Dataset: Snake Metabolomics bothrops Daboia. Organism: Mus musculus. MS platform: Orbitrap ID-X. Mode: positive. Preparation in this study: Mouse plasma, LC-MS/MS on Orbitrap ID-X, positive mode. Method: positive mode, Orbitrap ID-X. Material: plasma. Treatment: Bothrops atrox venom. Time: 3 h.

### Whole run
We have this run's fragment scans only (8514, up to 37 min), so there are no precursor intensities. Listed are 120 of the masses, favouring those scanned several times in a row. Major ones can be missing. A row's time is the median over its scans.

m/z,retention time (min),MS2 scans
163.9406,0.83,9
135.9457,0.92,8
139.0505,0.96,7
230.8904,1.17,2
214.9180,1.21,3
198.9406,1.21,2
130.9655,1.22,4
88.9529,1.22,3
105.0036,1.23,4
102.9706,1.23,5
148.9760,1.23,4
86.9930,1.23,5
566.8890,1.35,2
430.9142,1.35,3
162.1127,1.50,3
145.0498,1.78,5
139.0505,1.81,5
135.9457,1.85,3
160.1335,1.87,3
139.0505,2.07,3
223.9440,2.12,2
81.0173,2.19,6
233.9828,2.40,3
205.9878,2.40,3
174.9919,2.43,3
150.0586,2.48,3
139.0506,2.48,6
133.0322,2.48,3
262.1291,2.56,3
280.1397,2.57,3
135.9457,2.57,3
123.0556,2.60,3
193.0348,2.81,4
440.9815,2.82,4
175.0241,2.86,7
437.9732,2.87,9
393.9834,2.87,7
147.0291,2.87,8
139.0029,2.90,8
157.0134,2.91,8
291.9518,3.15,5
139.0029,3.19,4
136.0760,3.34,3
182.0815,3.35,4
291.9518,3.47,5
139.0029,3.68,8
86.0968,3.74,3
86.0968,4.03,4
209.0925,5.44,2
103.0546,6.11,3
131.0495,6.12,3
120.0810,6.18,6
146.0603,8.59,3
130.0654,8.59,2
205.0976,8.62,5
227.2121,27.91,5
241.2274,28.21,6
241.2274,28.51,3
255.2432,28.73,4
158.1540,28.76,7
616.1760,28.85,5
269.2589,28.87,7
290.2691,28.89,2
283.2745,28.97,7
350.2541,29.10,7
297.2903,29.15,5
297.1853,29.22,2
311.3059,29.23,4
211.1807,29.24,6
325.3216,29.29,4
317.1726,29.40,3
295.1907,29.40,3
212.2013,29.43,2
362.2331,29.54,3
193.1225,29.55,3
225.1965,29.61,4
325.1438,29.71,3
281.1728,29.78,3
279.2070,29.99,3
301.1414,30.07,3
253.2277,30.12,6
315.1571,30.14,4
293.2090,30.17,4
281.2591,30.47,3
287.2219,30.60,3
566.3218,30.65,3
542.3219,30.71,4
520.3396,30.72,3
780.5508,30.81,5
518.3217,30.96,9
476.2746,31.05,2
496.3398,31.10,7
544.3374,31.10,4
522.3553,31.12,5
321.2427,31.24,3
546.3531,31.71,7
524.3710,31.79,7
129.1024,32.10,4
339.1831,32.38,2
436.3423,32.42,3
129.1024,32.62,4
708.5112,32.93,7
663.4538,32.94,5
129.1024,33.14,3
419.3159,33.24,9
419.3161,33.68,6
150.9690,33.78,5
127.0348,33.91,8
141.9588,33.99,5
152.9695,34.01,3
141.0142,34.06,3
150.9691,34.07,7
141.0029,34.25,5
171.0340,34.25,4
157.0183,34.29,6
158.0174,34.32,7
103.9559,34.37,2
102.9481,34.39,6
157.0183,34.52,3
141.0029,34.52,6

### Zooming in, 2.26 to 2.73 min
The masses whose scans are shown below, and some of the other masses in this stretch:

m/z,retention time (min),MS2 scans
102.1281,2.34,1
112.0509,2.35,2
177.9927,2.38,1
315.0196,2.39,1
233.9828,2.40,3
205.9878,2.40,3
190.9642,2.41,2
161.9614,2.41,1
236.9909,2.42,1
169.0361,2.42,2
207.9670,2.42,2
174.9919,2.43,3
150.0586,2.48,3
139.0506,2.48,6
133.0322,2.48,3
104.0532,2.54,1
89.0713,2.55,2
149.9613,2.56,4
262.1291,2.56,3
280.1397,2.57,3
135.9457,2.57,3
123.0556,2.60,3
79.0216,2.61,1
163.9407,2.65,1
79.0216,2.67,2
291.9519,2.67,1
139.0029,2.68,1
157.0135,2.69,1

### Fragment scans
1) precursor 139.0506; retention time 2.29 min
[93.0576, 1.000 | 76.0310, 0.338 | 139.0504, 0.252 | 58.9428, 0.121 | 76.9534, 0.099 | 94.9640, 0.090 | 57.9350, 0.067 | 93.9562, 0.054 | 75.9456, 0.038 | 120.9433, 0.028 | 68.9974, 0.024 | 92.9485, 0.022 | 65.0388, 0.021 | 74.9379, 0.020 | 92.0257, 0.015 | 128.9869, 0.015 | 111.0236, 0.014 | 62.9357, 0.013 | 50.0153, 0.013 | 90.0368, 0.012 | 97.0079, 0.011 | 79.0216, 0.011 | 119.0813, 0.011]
Likely formula C6H6N2O2 ([M+H]+, ion C6H7N2O2+).

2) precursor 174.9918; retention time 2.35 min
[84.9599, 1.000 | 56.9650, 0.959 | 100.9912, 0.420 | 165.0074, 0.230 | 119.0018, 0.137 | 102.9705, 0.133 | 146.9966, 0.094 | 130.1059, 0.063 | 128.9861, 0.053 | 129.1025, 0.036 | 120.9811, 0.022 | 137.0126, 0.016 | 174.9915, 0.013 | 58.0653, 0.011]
Likely calcium adduct ion: CaC4H7O5+. Confidence 0.93.

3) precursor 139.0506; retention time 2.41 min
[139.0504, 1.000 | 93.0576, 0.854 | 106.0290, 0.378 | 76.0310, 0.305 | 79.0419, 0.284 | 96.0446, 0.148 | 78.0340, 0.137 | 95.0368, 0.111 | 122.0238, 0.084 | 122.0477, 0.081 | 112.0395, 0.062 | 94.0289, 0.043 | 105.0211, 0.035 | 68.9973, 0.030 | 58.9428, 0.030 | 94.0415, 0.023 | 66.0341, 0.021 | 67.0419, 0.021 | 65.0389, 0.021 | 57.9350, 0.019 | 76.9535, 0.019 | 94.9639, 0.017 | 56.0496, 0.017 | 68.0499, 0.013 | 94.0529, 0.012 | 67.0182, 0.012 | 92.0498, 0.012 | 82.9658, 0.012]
Ion formula C6H7N2O2+; adduct and structure open.

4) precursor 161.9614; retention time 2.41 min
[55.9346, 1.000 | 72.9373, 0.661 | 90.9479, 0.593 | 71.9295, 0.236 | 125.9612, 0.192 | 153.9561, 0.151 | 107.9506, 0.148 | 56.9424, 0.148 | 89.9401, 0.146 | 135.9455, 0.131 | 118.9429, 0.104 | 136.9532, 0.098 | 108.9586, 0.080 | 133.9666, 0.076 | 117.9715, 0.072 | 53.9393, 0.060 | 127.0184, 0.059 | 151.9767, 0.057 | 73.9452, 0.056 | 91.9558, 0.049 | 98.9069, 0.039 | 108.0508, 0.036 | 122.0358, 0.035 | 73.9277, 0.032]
Reads as inorganic or metal-containing ion. Confidence 0.80.

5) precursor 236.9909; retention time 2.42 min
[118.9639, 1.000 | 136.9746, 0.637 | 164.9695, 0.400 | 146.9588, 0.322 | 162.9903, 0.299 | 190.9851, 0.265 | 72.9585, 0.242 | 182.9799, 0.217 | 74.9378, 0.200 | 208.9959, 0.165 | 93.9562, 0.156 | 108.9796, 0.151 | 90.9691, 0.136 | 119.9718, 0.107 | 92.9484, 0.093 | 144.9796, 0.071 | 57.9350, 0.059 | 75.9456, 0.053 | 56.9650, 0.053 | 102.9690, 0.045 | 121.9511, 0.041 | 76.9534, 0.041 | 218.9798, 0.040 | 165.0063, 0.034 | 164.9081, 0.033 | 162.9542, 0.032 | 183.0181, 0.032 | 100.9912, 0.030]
Reads as inorganic or metal-containing ion. Confidence 0.80.

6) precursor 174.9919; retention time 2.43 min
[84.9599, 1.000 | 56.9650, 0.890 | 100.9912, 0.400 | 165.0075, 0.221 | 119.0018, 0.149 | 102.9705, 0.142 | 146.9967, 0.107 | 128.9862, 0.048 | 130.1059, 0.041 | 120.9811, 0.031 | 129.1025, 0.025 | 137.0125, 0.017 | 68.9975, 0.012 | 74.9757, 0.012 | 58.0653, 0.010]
Likely calcium adduct ion: CaC4H7O5+. Confidence 0.93.

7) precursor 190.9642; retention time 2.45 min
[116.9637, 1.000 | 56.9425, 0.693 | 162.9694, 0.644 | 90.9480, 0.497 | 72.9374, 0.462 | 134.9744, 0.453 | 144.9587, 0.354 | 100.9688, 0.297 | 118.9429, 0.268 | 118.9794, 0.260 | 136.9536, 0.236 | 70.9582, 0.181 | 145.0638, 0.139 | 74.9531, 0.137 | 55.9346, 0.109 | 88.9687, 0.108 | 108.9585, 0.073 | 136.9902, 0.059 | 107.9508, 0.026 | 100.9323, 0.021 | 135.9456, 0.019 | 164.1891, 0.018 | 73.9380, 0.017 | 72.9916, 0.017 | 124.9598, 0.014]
Reads as inorganic or metal-containing ion. Confidence 0.80.

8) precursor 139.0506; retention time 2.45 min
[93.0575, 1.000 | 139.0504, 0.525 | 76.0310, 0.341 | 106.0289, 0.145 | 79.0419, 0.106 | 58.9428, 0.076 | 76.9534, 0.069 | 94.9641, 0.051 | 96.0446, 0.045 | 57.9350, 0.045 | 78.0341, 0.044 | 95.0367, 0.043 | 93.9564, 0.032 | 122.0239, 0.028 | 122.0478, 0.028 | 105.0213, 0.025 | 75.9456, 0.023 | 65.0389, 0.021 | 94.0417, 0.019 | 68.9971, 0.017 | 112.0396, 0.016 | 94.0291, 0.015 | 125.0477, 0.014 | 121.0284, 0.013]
Ion formula C6H7N2O2+; adduct and structure open.

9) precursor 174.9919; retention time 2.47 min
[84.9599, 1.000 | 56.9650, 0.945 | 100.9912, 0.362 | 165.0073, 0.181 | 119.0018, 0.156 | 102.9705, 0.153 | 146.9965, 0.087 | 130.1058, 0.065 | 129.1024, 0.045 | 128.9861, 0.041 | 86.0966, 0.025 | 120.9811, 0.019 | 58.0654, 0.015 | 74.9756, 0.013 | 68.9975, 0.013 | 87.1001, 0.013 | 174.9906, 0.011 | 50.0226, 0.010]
Likely calcium adduct ion: CaC4H7O5+. Confidence 0.93.

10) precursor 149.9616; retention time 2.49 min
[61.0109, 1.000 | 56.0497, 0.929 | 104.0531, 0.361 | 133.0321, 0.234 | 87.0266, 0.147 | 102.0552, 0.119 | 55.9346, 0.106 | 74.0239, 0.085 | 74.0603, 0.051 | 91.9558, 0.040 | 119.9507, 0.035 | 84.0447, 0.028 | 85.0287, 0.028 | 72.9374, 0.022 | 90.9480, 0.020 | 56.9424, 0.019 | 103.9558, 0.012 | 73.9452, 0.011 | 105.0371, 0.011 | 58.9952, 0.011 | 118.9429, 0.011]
Reads as inorganic or metal-containing ion. This scan alone may not settle the call. Confidence 0.71.

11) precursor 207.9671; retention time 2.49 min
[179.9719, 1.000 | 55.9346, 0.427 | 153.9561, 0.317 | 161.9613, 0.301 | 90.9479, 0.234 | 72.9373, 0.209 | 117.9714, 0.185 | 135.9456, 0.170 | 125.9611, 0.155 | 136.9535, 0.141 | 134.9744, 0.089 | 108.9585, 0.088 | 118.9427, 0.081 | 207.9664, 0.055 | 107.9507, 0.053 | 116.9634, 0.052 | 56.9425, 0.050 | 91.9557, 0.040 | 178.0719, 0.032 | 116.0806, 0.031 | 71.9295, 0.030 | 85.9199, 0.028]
Reads as inorganic or metal-containing ion. Confidence 0.80.

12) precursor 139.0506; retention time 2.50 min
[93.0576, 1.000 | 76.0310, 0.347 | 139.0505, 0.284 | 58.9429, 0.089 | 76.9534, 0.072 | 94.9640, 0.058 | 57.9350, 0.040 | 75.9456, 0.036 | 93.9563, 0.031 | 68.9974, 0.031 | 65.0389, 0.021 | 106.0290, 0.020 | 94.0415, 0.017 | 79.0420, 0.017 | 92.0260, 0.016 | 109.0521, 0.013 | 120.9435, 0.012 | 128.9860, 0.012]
Likely formula C6H6N2O2 ([M+H]+, ion C6H7N2O2+).

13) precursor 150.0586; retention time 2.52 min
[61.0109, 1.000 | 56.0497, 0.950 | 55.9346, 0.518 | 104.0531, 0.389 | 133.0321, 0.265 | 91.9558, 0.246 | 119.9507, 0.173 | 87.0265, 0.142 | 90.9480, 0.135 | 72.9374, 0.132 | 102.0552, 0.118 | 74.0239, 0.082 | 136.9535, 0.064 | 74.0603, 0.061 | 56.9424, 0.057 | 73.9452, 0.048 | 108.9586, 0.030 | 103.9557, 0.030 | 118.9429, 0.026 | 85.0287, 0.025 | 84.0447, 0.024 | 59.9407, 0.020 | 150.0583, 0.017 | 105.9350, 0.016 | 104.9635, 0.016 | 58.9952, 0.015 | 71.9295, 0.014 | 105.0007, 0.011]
[M+H]+ of C5H11NO2S, probably Methionine, CSCCC(N)C(=O)O. Confidence 0.82.
Ranked candidates for C5H11NO2S [M+H]+:
- 0.82 Methionine, CSCCC(N)C(=O)O
- 0.18 not listed
Peak formulas, by exact mass:
- 56.0497: C3H6N+
- 61.0109: C2H5S+
- 74.0239: C2H4NO2+
- 74.0603: C3H8NO+
- 87.0265: C4H7S+
- 102.0552: C4H8NO2+
- 104.0531: C4H10NS+
- 133.0321: C5H9O2S+
- 150.0583: C5H12NO2S+ (precursor)

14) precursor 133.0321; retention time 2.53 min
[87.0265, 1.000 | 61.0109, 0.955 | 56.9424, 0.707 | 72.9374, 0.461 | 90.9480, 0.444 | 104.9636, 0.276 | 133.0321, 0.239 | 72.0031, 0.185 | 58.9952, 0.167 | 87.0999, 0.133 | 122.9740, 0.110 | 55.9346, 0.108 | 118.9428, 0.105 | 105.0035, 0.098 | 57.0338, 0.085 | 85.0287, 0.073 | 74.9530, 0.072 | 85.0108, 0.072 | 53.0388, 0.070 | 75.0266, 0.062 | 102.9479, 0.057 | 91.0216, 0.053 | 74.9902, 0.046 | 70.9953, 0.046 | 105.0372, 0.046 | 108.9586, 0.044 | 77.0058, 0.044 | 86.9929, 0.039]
Comes out with scan 13, and the two masses fit one molecule, C5H11NO2S, as [M+H]+ there and [M+H-NH3]+ here. So this ion is probably C5H9O2S+.

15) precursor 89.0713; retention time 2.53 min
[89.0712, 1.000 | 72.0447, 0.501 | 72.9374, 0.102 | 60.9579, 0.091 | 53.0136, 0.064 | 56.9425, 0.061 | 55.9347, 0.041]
Likely formula C3H8N2O ([M+H]+, ion C3H9N2O+). Confidence 0.82.
Ranked candidates for C3H8N2O [M+H]+:
- 0.15 1,1-Dimethylurea, CN(C)C(N)=O
- 0.08 ethylurea, CCNC(N)=O
- 0.06 alaninamide, CC(N)C(N)=O
- 0.05 beta-alaninamide, NCCC(N)=O
- 0.66 not listed
Peak formulas, by exact mass:
- 72.0447: C3H6NO+
- 89.0712: C3H9N2O+ (precursor)

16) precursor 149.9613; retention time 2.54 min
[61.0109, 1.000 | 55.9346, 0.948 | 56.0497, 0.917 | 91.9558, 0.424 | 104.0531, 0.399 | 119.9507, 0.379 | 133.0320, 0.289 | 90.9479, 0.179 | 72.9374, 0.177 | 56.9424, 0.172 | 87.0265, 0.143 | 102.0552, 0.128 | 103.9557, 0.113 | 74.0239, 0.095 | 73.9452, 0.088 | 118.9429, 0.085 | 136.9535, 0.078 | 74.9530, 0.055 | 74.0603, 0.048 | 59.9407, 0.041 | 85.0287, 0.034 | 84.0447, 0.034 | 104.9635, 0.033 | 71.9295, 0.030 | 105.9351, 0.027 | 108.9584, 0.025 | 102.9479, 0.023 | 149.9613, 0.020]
Reads as inorganic or metal-containing ion. This scan alone may not settle the call. Confidence 0.78.

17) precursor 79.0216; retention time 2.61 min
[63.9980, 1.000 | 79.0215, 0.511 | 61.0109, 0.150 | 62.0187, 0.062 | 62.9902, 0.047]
Best structure, with high confidence: Dimethyl sulfoxide, C[S+](C)[O-] (C2H6OS, [M+H]+). Confidence 0.90.
Ranked candidates for C2H6OS [M+H]+:
- 0.90 Dimethyl sulfoxide, C[S+](C)[O-]
- 0.10 not listed
Peak formulas, by exact mass:
- 61.0109: C2H5S+
- 62.9902: CH3OS+
- 79.0215: C2H7OS+ (precursor)

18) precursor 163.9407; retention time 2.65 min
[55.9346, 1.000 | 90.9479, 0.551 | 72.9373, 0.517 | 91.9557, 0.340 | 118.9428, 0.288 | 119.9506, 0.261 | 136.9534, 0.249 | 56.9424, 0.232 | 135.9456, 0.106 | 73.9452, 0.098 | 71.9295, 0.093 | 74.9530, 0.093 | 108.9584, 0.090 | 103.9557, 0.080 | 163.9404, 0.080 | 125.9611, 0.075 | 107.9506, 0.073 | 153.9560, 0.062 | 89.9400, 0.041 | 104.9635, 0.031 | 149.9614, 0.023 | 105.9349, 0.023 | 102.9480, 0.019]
Reads as inorganic or metal-containing ion. Confidence 0.80.

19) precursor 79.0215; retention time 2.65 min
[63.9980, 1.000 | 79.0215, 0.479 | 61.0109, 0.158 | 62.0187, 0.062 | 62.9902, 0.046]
Best structure, with high confidence: Dimethyl sulfoxide, C[S+](C)[O-] (C2H6OS, [M+H]+). Confidence 0.90.
Ranked candidates for C2H6OS [M+H]+:
- 0.90 Dimethyl sulfoxide, C[S+](C)[O-]
- 0.10 not listed
Peak formulas, by exact mass:
- 61.0109: C2H5S+
- 62.9902: CH3OS+
- 79.0215: C2H7OS+ (precursor)

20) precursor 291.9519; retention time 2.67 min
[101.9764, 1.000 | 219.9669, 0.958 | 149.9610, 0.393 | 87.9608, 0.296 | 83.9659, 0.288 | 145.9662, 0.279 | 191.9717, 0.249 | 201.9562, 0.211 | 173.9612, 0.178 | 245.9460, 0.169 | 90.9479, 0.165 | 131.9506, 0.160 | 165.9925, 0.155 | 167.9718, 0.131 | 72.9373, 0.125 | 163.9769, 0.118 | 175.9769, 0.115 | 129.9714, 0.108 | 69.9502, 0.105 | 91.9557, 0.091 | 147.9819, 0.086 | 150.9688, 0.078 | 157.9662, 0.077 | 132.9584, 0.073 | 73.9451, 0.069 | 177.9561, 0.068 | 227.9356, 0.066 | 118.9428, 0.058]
Reads as inorganic or metal-containing ion. Confidence 0.80.

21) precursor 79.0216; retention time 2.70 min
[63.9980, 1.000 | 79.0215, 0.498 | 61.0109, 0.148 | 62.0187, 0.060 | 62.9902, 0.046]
Best structure, with high confidence: Dimethyl sulfoxide, C[S+](C)[O-] (C2H6OS, [M+H]+). Confidence 0.90.
Ranked candidates for C2H6OS [M+H]+:
- 0.90 Dimethyl sulfoxide, C[S+](C)[O-]
- 0.10 not listed
Peak formulas, by exact mass:
- 61.0109: C2H5S+
- 62.9902: CH3OS+
- 79.0215: C2H7OS+ (precursor)

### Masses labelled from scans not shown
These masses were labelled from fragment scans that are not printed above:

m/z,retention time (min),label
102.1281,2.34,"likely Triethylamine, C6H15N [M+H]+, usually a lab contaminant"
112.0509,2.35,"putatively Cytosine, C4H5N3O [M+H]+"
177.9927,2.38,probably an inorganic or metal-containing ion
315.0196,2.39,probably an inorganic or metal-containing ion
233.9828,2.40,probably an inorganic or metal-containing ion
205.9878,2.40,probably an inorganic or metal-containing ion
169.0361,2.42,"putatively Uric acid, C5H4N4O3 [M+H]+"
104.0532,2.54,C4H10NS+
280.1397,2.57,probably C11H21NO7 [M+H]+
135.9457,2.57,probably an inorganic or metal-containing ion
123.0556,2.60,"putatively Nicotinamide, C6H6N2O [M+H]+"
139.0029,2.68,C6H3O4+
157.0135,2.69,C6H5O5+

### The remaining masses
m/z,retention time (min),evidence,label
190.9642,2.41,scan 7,probably an inorganic or metal-containing ion
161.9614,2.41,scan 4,probably an inorganic or metal-containing ion
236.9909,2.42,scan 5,probably an inorganic or metal-containing ion
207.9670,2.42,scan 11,probably an inorganic or metal-containing ion
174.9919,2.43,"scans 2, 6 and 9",probably a calcium adduct ion
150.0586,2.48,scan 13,"likely Methionine, C5H11NO2S [M+H]+"
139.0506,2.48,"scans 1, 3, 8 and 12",probably C6H6N2O2 [M+H]+
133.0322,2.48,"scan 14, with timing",probably [M+H-NH3]+ of the molecule that gives 150.0586 (likely Methionine)
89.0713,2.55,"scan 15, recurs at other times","probably C3H8N2O [M+H]+ (perhaps background, or a peak's tail)"
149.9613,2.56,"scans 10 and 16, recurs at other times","probably an inorganic or metal-containing ion (perhaps background, or a peak's tail)"
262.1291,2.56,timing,probably [M+H-H2O]+ of the molecule that gives 280.1397 (C11H21NO7)
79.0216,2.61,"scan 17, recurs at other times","Dimethyl sulfoxide, C2H6OS [M+H]+, usually a lab contaminant (perhaps background, or a peak's tail)"
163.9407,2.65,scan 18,probably an inorganic or metal-containing ion
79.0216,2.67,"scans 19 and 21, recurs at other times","Dimethyl sulfoxide, C2H6OS [M+H]+, usually a lab contaminant (perhaps background, or a peak's tail)"
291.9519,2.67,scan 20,probably an inorganic or metal-containing ion

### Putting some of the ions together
- At 2.48 min, 2 masses probably come from one molecule, likely Methionine (C5H11NO2S): 150.0586 [M+H]+ and 133.0322 [M+H-NH3]+.
- At 2.57 min, 2 masses probably come from one molecule, C11H21NO7: 280.1397 [M+H]+ and 262.1291 [M+H-H2O]+.